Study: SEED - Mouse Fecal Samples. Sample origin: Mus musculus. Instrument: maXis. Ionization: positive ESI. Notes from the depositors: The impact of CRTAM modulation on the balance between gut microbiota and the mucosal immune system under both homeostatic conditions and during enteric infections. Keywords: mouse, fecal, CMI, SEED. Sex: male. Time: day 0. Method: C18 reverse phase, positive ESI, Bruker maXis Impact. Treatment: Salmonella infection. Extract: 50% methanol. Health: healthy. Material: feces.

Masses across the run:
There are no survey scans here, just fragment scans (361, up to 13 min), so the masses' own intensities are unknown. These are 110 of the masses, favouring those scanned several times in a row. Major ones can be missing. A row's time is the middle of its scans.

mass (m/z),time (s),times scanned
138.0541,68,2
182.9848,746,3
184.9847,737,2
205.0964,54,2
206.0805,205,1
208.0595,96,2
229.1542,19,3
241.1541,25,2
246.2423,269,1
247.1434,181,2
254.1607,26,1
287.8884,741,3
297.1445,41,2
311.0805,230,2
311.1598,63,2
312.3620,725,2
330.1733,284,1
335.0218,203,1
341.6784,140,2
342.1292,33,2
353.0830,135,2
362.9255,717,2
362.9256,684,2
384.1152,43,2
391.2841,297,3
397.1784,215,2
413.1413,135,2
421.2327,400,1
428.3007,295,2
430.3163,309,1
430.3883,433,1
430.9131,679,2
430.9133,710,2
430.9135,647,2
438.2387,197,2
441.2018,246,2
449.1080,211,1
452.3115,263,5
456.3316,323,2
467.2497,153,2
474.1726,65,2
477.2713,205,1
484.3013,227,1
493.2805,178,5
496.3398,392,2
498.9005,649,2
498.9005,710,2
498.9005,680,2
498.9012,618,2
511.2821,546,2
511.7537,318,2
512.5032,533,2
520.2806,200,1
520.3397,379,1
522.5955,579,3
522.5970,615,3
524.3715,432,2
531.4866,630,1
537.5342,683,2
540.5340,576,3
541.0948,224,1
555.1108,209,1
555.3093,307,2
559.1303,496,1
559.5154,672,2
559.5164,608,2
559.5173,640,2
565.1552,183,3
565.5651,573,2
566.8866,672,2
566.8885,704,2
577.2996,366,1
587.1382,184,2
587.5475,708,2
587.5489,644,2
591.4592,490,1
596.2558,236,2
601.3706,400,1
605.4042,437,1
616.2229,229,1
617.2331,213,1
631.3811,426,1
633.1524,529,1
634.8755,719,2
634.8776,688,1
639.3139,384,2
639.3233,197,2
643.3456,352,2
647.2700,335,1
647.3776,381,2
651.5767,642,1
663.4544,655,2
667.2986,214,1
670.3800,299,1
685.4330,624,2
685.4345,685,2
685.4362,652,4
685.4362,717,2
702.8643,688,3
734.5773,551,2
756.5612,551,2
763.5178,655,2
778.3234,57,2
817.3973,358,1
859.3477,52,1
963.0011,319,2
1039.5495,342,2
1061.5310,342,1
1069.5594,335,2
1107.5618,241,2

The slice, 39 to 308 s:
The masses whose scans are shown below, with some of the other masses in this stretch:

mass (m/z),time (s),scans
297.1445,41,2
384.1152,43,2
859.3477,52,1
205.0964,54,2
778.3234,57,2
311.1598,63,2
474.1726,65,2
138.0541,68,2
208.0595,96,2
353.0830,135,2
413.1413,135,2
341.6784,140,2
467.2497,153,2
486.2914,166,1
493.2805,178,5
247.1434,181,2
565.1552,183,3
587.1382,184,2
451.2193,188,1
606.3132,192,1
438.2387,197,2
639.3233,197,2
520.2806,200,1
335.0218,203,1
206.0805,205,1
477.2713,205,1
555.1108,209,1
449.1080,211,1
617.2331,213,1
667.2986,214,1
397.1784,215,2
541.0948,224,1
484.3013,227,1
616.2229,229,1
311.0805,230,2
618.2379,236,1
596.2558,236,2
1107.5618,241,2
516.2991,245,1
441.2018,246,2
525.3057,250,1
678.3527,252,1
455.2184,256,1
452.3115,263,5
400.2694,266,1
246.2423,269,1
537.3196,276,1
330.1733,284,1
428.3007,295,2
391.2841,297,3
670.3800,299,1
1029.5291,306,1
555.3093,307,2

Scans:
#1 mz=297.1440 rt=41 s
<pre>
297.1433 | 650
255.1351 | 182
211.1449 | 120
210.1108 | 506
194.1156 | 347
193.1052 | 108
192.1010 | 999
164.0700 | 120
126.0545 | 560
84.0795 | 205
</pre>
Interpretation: Likely formula C14H20N2O5 ([M+H]+, ion C14H21N2O5+). Estimated probability 0.96. Class: Carboxylic acids and derivatives.
Fragment ions:
  m/z 84.0795 C5H10N+
  m/z 126.0545 C6H8NO2+ (C8H13NO3 lost)
  m/z 164.0700 C9H10NO2+ (C5H11NO3 lost)
  m/z 192.1010 C11H14NO2+ (C3H7NO3 lost)
  m/z 210.1108 C11H16NO3+ (C3H5NO2 lost)
  m/z 297.1433 C14H21N2O5+ precursor
Ranked candidates for C14H20N2O5 [M+H]+:
  CC(=O)NC(CCCCn1cc(O)c(=O)cc1C)C(=O)O (in silico) 0.07
  CC(=O)NC(CCCCn1ccc(=O)c(O)c1C)C(=O)O (in silico) 0.05
  CC(=O)NC(CCCCNCC(=O)c1ccco1)C(=O)O (in silico) 0.04
  not listed 0.84

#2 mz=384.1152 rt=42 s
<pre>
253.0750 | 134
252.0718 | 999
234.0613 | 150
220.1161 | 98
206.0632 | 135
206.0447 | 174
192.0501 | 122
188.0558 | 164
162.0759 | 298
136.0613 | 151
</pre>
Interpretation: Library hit: S-N6-succinyladenosine; C14H17N5O8; [M+H]+; O=C(O)CC(Nc1ncnc2c1ncn2C1OC(CO)C(O)C1O)C(=O)O. Belongs to Purine nucleosides.
Fragment ions:
  m/z 136.0613 C5H6N5+ protonated adenine
  m/z 188.0558 C8H6N5O+ (C6H12O7 lost)
  m/z 234.0613 C9H8N5O3+ (C5H10O5 lost)
  m/z 252.0718 C9H10N5O4+ from *n1cnc2c(NC(CC(=O)O)C(=O)O)ncnc21

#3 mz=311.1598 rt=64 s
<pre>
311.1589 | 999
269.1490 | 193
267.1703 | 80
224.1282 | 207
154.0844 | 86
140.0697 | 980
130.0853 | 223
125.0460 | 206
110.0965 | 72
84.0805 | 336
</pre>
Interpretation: Likely formula C15H22N2O5 ([M+H]+, ion C15H23N2O5+). Estimated probability 0.95. Class: Carboxylic acids and derivatives.
Fragment ions:
  m/z 84.0805 C5H10N+
  m/z 110.0965 C7H12N+
  m/z 125.0460 C6H7NO2+•
  m/z 130.0853 C6H12NO2+ (C9H11NO3 lost)
  m/z 140.0697 C7H10NO2+ (C8H13NO3 lost)
  m/z 224.1282 C12H18NO3+ (C3H5NO2 lost)
  m/z 267.1703 C14H23N2O3+ (CO2 lost)
  m/z 269.1490 C13H21N2O4+ (C2H2O lost)
  m/z 311.1589 C15H23N2O5+ precursor
Ranked candidates for C15H22N2O5 [M+H]+:
  COc1cn(CCCCC(NC(C)=O)C(=O)O)c(C)cc1=O (in silico) 0.07
  CCc1c(O)c(=O)ccn1CCCCC(NC(C)=O)C(=O)O (in silico) 0.03
  not listed 0.90

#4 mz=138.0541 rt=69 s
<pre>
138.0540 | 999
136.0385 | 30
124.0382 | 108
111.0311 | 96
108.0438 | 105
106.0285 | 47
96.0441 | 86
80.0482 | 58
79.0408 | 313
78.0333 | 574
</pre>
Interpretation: Level 2: Methyl nicotinate | C7H7NO2 | [M+H]+ | COC(=O)c1cccnc1. Compound class: Organoheterocyclic compounds / Pyridines and derivatives.
Fragment ions:
  m/z 78.0333 C5H4N+ from *c1cccnc1
  m/z 79.0408 C5H5N+•
  m/z 80.0482 C5H6N+ from *c1cccnc1
  m/z 106.0285 C6H4NO+ (CH4O lost)
  m/z 108.0438 C6H6NO+ (CH2O lost)
  m/z 124.0382 C6H6NO2+ (CH2 lost)
  m/z 138.0540 C7H8NO2+ precursor

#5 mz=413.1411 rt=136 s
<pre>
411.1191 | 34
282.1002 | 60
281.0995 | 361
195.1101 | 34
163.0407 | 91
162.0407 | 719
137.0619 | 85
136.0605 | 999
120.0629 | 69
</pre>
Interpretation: [M+H]+ of N6-Threonylcarbamoyladenosine (C15H20N6O8); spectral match. CC(O)C(NC(=O)Nc1ncnc2c1ncn2C1OC(CO)C(O)C1O)C(=O)O. (Purine nucleosides).
Fragment ions:
  m/z 162.0407 C6H4N5O+

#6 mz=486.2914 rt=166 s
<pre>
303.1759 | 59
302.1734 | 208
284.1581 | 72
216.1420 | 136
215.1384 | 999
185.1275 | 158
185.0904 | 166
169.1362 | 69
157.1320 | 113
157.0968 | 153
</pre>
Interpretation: Likely formula C22H39N5O7 ([M+H]+, ion C22H40N5O7+). Estimated probability 0.98. Class: Polypeptides.
Fragment ions:
  m/z 157.0968 C7H13N2O2+
  m/z 157.1320 C8H17N2O+
  m/z 185.0904 C8H13N2O3+
  m/z 185.1275 C9H17N2O2+
  m/z 215.1384 C10H19N2O3+
  m/z 284.1581 C13H22N3O4+
Ranked candidates for C22H39N5O7 [M+H]+:
  CC(C)CC(N)C(=O)NC(C)C(=O)NC(CO)C(=O)N1CCCC1C(=O)NC(C(=O)O)C(C)C (in silico) 0.09
  CC(C)CC(NC(=O)C(C)N)C(=O)NC(CO)C(=O)N1CCCC1C(=O)NC(C(=O)O)C(C)C (in silico) 0.03
  not listed 0.88

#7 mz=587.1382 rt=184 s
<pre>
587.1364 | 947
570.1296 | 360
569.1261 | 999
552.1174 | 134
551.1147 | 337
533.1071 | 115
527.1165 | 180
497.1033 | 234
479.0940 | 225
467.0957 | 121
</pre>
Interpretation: Tentative: Schaftoside (C26H28O14, [M+Na]+), OC1C(O)C(CO)OC(c2c(O)c(C3OCC(O)C(O)C3O)c3oc(-c4ccc(O)cc4)cc(=O)c3c2O)C1O, or a close isomer. The spectrum does not separate it from Isoschaftoside (O=c1cc(-c2ccc(O)cc2)oc2c(C3OC(CO)C(O)C(O)C3O)c(O)c(C3OCC(O)C(O)C3O)c(O)c12). Belongs to Phenylpropanoids and polyketides > Flavonoids.
Fragment ions:
  m/z 467.0957 C24H19O10+
  m/z 527.1165 C26H23O12+
  m/z 569.1261 C26H26NaO13+ (H2O lost)
  m/z 587.1364 C26H28NaO14+ precursor

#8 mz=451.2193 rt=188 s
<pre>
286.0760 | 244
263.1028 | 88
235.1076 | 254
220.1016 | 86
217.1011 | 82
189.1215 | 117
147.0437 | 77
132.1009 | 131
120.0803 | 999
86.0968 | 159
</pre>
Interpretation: Likely formula C21H30N4O7 ([M+H]+, ion C21H31N4O7+). Estimated probability 0.97. Class: Polypeptides.
Fragment ions:
  m/z 86.0968 C5H12N+
  m/z 120.0803 C8H10N+
  m/z 132.1009 C6H14NO2+
  m/z 147.0437 C9H7O2+
  m/z 217.1011 C17H13+
  m/z 235.1076 C12H15N2O3+
  m/z 263.1028 C13H15N2O4+ (C8H16N2O3 lost)
Ranked candidates for C21H30N4O7 [M+H]+:
  CC(C)CC(NC(=O)CNC(=O)C(CC(=O)O)NC(=O)C(N)Cc1ccccc1)C(=O)O (in silico) 0.15
  CCC(C)C(NC(=O)CNC(=O)C(CC(=O)O)NC(=O)C(N)Cc1ccccc1)C(=O)O (in silico) 0.06
  not listed 0.79

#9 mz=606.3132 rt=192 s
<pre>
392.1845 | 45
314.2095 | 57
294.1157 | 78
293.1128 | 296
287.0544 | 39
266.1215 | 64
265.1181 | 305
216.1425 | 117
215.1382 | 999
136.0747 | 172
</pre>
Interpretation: Likely formula C29H43N5O9 ([M+H]+, ion C29H44N5O9+). Estimated probability 0.94. Class: Polypeptides.
Fragment ions:
  m/z 136.0747 C8H10NO+
  m/z 215.1382 C10H19N2O3+
  m/z 265.1181 C13H17N2O4+
  m/z 293.1128 C14H17N2O5+
  m/z 314.2095 C20H28NO2+
Ranked candidates for C29H43N5O9 [M+H]+:
  CC(C)C(NC(=O)C1CCCN1C(=O)C(NC(=O)C(CCC(=O)O)NC(=O)C(N)Cc1ccc(O)cc1)C(C)C)C(=O)O (in silico) 0.20
  not listed 0.80

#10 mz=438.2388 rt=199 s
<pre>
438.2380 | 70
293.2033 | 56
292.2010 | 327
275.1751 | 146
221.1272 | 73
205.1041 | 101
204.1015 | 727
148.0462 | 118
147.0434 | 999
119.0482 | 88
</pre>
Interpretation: [M+H]+ of Dicoumaroyl Spermidine (C25H31N3O4); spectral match. O=C(C=Cc1ccc(O)cc1)NCCCCNCCCNC(=O)C=Cc1ccc(O)cc1. Belongs to Benzenoids / Benzene and substituted derivatives.
Fragment ions:
  m/z 119.0482 C8H7O+ from *C=Cc1ccc(O)cc1
  m/z 147.0434 C9H7O2+ coumaroyl acylium
  m/z 204.1015 C12H14NO2+ from *CCCNC(=O)C=Cc1ccc(O)cc1
  m/z 221.1272 C12H17N2O2+ from *NCCCNC(=O)C=Cc1ccc(O)cc1
  m/z 275.1751 C16H23N2O2+ (C9H9NO2 lost)
  m/z 292.2010 C16H26N3O2+ (C9H6O2 lost)
  m/z 438.2380 C25H32N3O4+ precursor

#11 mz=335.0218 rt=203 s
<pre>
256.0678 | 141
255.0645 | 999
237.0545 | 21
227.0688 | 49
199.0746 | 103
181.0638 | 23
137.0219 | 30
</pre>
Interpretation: Likely formula C15H10O7S ([M+H]+, ion C15H11O7S+). Estimated probability 0.98. Class: Isoflavonoids.
Fragment ions:
  m/z 199.0746 C13H11O2+ (C2O5S lost)
  m/z 227.0688 C14H11O3+ (CO4S lost)
  m/z 255.0645 C15H11O4+ (SO3 lost)
Ranked candidates for C15H10O7S [M+H]+:
  [3-(4-hydroxyphenyl)-4-oxochromen-7-yl] hydrogen sulfate, O=c1c(-c2ccc(O)cc2)coc2cc(OS(=O)(=O)O)ccc12 0.19
  Daidzein 4'-sulfate, O=c1c(-c2ccc(OS(=O)(=O)O)cc2)coc2cc(O)ccc12 0.12
  not listed 0.69

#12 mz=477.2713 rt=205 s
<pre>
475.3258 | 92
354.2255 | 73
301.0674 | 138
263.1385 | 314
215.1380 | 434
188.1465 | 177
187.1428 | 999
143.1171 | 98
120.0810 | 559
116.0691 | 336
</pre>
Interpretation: Likely formula C24H36N4O6 ([M+H]+, ion C24H37N4O6+). Estimated probability 0.95. Class: Polypeptides.
Fragment ions:
  m/z 120.0810 C8H10N+
  m/z 143.1171 C7H15N2O+
  m/z 187.1428 C9H19N2O2+
  m/z 215.1380 C10H19N2O3+
  m/z 263.1385 C14H19N2O3+
  m/z 354.2255 C19H32NO5+ (C5H5N3O lost)
Ranked candidates for C24H36N4O6 [M+H]+:
  CCC(C)C(NC(=O)C(N)C(C)O)C(=O)NC(Cc1ccccc1)C(=O)N1CCCC1C(=O)O (in silico) 0.13
  CC(C)CC(NC(=O)C(N)C(C)O)C(=O)NC(Cc1ccccc1)C(=O)N1CCCC1C(=O)O (in silico) 0.08
  not listed 0.79

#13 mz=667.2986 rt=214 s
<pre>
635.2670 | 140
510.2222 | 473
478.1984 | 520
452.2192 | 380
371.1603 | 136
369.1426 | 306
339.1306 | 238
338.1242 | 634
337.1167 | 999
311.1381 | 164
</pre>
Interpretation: Likely formula C34H42N4O10 ([M+H]+, ion C34H43N4O10+). Estimated probability 0.92. Class: Tetrapyrroles and derivatives.
Fragment ions:
  m/z 311.1381 C18H19N2O3+
  m/z 337.1167 C19H17N2O4+
  m/z 338.1242 C19H18N2O4+•
  m/z 339.1306 C19H19N2O4+
  m/z 369.1426 C20H21N2O5+
  m/z 452.2192 C30H30NO3+
  m/z 478.1984 C31H28NO4+
  m/z 510.2222 C27H32N3O7+ (C7H11NO3 lost)
  m/z 635.2670 C33H39N4O9+ (CH4O lost)
Ranked candidates for C34H42N4O10 [M+H]+:
  COC(=O)C1C(=O)c2c([nH]c(CC3NC(=O)C(C)=C3CCO)c2C)C1c1[nH]c(CC2NC(=O)C(C(O)CO)=C2C)c(C)c1CCC(=O)O (in silico) 0.16
  not listed 0.84

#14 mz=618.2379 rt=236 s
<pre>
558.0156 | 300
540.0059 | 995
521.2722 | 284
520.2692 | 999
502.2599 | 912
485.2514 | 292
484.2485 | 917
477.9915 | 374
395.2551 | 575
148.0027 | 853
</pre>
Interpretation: Likely formula C26H45NO10S2 ([M+Na]+, ion C26H45NNaO10S2+). Estimated probability 0.97. Class: Steroids and steroid derivatives.
Fragment ions:
  m/z 520.2692 C26H43NNaO6S+ (H2O4S lost)
Ranked candidates for C26H45NO10S2 [M+Na]+:
  3-Sulfocholyltaurine, CC(CCC(=O)NCCS(=O)(=O)O)C1CCC2C3C(O)CC4CC(OS(=O)(=O)O)CCC4(C)C3CC(O)C12C 0.08
  CC(CCC(=O)NCCS(=O)(=O)O)C1CCC2C3C(OS(=O)(=O)O)CC4CC(O)CCC4(C)C3CC(O)C12C 0.03
  not listed 0.89

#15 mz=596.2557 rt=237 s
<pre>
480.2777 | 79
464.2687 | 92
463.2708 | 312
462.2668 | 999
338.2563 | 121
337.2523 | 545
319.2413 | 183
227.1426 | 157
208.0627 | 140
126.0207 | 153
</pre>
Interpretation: Appears at about the same time as scan 14, and together they fit one molecule, C26H45NO10S2, as [M+Na]+ there and [M+H]+ here. Tentatively 3-Sulfocholyltaurine, CC(CCC(=O)NCCS(=O)(=O)O)C1CCC2C3C(O)CC4CC(OS(=O)(=O)O)CCC4(C)C3CC(O)C12C or a related isomer (C26H45NO10S2, [M+H]+). Estimated probability 0.53. Class: Steroids and steroid derivatives.
Fragment ions:
  m/z 126.0207 C2H8NO3S+
  m/z 208.0627 C7H14NO4S+
  m/z 227.1426 C16H19O+
  m/z 319.2413 C24H31+
  m/z 337.2523 C24H33O+
Ranked candidates for C26H45NO10S2 [M+H]+:
  3-Sulfocholyltaurine, CC(CCC(=O)NCCS(=O)(=O)O)C1CCC2C3C(O)CC4CC(OS(=O)(=O)O)CCC4(C)C3CC(O)C12C 0.40
  CC(CCC(=O)NCCS(=O)(=O)O)C1CCC2C3C(OS(=O)(=O)O)CC4CC(O)CCC4(C)C3CC(O)C12C 0.13
  CC(CCC(=O)NCCS(=O)(=O)O)C1CCC2C3C(OS(=O)(=O)O)C(O)C4CC(O)CCC4(C)C3CCC12C 0.06
  not listed 0.41

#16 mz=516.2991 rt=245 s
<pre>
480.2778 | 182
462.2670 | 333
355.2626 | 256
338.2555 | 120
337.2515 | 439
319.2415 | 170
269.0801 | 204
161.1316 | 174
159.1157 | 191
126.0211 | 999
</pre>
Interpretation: Likely formula C26H45NO7S ([M+H]+, ion C26H46NO7S+). Estimated probability 0.98. Class: Steroids and steroid derivatives.
Fragment ions:
  m/z 126.0211 C2H8NO3S+
  m/z 159.1157 C12H15+
  m/z 161.1316 C12H17+
  m/z 269.0801 C16H13O4+
  m/z 319.2415 C24H31+
  m/z 337.2515 C24H33O+
  m/z 355.2626 C24H35O2+
  m/z 462.2670 C26H40NO4S+ (3 H2O lost)
  m/z 480.2778 C26H42NO5S+ (2 H2O lost)

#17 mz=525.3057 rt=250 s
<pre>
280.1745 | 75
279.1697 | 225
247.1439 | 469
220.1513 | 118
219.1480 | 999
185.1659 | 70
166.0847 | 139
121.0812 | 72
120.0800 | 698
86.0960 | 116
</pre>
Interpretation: Likely formula C29H40N4O5 ([M+H]+, ion C29H41N4O5+). Estimated probability 0.99. Class: Polypeptides.
Fragment ions:
  m/z 86.0960 C5H12N+
  m/z 120.0800 C8H10N+
  m/z 166.0847 C9H12NO2+
  m/z 219.1480 C13H19N2O+
  m/z 247.1439 C14H19N2O2+
  m/z 279.1697 C15H23N2O3+
Ranked candidates for C29H40N4O5 [M+H]+:
  CC(C)CC(NC(=O)C(NC(=O)C(N)Cc1ccccc1)C(C)C)C(=O)NC(Cc1ccccc1)C(=O)O (in silico) 0.18
  CCC(C)C(NC(=O)C(NC(=O)C(N)Cc1ccccc1)C(C)C)C(=O)NC(Cc1ccccc1)C(=O)O (in silico) 0.05
  not listed 0.77

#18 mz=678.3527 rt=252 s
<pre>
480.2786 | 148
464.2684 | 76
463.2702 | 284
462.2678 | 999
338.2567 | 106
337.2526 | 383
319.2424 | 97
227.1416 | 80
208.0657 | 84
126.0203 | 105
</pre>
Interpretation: Likely formula C32H55NO12S ([M+H]+, ion C32H56NO12S+). Estimated probability 0.95. Class: Steroids and steroid derivatives.
Fragment ions:
  m/z 227.1416 C16H19O+
  m/z 319.2424 C21H35S+
  m/z 337.2526 C24H33O+
  m/z 462.2678 C22H40NO9+
  m/z 480.2786 C22H42NO10+ (C10H14O2S lost)
Ranked candidates for C32H55NO12S [M+H]+:
  CC(CCC(=O)NCCS(=O)(=O)O)C1CCC2C3C(O)CC4CC(OC5OC(CO)C(O)C(O)C5O)CCC4(C)C3CC(O)C12C 0.43
  not listed 0.57

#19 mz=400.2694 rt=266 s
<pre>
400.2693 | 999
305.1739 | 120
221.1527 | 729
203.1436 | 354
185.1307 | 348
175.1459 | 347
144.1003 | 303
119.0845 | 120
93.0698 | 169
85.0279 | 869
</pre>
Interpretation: CAR 14:2;O2, C21H37NO6, [M+H]+; acylcarnitine by its class-specific fragments. Only the carbons, unsaturation and extra oxygens of the chain are known.
Fragment ions:
  m/z 85.0279 C4H5O2+
  m/z 93.0698 C7H9+
  m/z 119.0845 C9H11+
  m/z 144.1003 C7H14NO2+
  m/z 185.1307 C14H17+
  m/z 221.1527 C14H21O2+ (C7H17NO4 lost)
  m/z 305.1739 C18H25O4+
  m/z 400.2693 C21H38NO6+ precursor

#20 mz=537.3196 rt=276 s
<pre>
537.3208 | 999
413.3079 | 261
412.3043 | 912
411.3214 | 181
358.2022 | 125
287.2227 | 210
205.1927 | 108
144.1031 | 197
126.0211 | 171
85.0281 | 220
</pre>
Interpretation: Likely formula C25H48N2O8S ([M+H]+, ion C25H49N2O8S+). Estimated probability 0.92. Class: Fatty Acyls.
Fragment ions:
  m/z 85.0281 C4H5O2+
  m/z 126.0211 C2H8NO3S+
  m/z 287.2227 C19H29NO+•
  m/z 358.2022 C18H32NO4S+ (C7H17NO4 lost)
  m/z 411.3214 C23H43N2O4+ (C2H6O4S lost)
  m/z 412.3043 C23H42NO5+ (C2H7NO3S lost)
  m/z 537.3208 C25H49N2O8S+ precursor
Ranked candidates for C25H48N2O8S [M+H]+:
  C[N+](C)(C)CC(CC(=O)[O-])OC(=O)CCCCCCCCCCCCCCC(=O)NCCS(=O)(=O)O (in silico) 0.19
  not listed 0.81

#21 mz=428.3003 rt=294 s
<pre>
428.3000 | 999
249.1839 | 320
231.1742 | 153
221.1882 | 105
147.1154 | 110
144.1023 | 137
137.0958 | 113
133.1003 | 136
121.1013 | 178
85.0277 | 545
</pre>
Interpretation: [M+H]+ of CAR 16:2;O2, C23H41NO6 (rule-based lipid annotation).
Fragment ions:
  m/z 85.0277 C4H5O2+
  m/z 121.1013 C9H13+
  m/z 133.1003 C10H13+
  m/z 137.0958 C9H13O+
  m/z 147.1154 C11H15+
  m/z 221.1882 C15H25O+
  m/z 231.1742 C16H23O+
  m/z 249.1839 C16H25O2+ (C7H17NO4 lost)
  m/z 428.3000 C23H42NO6+ precursor

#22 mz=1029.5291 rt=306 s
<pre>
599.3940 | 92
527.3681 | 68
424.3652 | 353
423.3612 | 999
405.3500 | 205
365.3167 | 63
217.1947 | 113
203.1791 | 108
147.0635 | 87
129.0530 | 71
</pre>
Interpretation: Pisumsaponin I, CC1OC(OC2C(OC3C(OC4CCC5(C)C(CCC6(C)C5CC=C5C7CC(C)(C)CC(OC(=O)CC(=O)O)C7(C)CCC56C)C4(C)CO)OC(C(=O)O)C(O)C3O)OC(CO)C(O)C2O)C(O)C(O)C1O or a close isomer (C51H80O21, [M+H]+). Estimated probability 0.92. Class: Prenol lipids.
Fragment ions:
  m/z 129.0530 C6H9O3+
  m/z 147.0635 C6H11O4+
  m/z 203.1791 C15H23+
  m/z 217.1947 C16H25+
  m/z 365.3167 C27H41+
  m/z 405.3500 C30H45+
  m/z 423.3612 C30H47O+
  m/z 599.3940 C36H55O7+

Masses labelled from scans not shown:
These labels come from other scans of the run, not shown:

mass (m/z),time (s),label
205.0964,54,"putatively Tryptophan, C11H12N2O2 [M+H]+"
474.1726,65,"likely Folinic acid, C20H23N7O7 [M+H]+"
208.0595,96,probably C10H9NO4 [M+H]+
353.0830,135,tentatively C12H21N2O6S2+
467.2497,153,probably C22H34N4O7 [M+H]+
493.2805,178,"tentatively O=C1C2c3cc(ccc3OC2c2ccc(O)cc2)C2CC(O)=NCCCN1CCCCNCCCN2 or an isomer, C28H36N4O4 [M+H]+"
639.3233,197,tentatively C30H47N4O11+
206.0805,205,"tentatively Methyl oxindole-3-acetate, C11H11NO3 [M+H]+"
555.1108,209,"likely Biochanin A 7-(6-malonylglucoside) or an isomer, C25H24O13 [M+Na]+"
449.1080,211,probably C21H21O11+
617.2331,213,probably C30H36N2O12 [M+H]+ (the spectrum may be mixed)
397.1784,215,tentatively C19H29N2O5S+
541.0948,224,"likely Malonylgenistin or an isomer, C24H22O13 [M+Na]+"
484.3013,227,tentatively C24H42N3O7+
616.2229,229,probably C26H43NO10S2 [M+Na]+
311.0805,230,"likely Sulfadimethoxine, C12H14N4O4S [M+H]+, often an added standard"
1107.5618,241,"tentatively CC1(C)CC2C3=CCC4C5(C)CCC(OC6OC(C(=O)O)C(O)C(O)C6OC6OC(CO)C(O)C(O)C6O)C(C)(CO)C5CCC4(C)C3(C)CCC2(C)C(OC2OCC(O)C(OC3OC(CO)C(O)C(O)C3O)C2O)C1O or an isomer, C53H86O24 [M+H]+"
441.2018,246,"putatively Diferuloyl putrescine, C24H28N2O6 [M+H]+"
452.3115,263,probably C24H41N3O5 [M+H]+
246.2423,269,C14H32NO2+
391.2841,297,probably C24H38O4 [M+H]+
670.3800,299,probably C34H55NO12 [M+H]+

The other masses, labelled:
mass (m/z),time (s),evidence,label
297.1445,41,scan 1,probably C14H20N2O5 [M+H]+
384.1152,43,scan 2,"putatively S-N6-succinyladenosine, C14H17N5O8 [M+H]+"
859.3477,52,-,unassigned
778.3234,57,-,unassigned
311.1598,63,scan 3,probably C15H22N2O5 [M+H]+
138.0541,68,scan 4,"putatively Methyl nicotinate, C7H7NO2 [M+H]+"
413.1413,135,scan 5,"putatively N6-Threonylcarbamoyladenosine, C15H20N6O8 [M+H]+"
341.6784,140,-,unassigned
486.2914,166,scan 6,probably C22H39N5O7 [M+H]+
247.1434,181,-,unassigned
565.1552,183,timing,probably [M+H]+ of the molecule that gives 587.1382 (tentatively Schaftoside or an isomer)
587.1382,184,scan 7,"tentatively Schaftoside or an isomer, C26H28O14 [M+Na]+"
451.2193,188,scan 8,probably C21H30N4O7 [M+H]+
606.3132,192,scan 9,probably C29H43N5O9 [M+H]+
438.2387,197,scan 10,"putatively Dicoumaroyl Spermidine, C25H31N3O4 [M+H]+"
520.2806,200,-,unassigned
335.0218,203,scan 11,probably C15H10O7S [M+H]+
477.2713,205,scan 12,probably C24H36N4O6 [M+H]+
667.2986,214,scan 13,probably C34H42N4O10 [M+H]+
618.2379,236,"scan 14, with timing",probably [M+Na]+ of the molecule that gives 596.2558 (tentatively 3-Sulfocholyltaurine or an isomer)
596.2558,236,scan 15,"tentatively 3-Sulfocholyltaurine or an isomer, C26H45NO10S2 [M+H]+"
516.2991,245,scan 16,probably C26H45NO7S [M+H]+
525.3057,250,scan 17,probably C29H40N4O5 [M+H]+
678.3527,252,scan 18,probably C32H55NO12S [M+H]+
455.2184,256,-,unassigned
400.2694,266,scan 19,"CAR 14:2;O2, C21H37NO6 [M+H]+"
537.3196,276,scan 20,probably C25H48N2O8S [M+H]+
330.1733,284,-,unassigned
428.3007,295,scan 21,"CAR 16:2;O2, C23H41NO6 [M+H]+"
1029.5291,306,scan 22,"Pisumsaponin I or an isomer, C51H80O21 [M+H]+"
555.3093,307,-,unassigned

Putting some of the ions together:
- At 184 s, 2 masses probably come from one molecule, tentatively Schaftoside or an isomer (C26H28O14): 587.1382 [M+Na]+ and 565.1552 [M+H]+.
- At 236 s, 2 masses probably come from one molecule, tentatively 3-Sulfocholyltaurine or an isomer (C26H45NO10S2): 596.2558 [M+H]+ and 618.2379 [M+Na]+.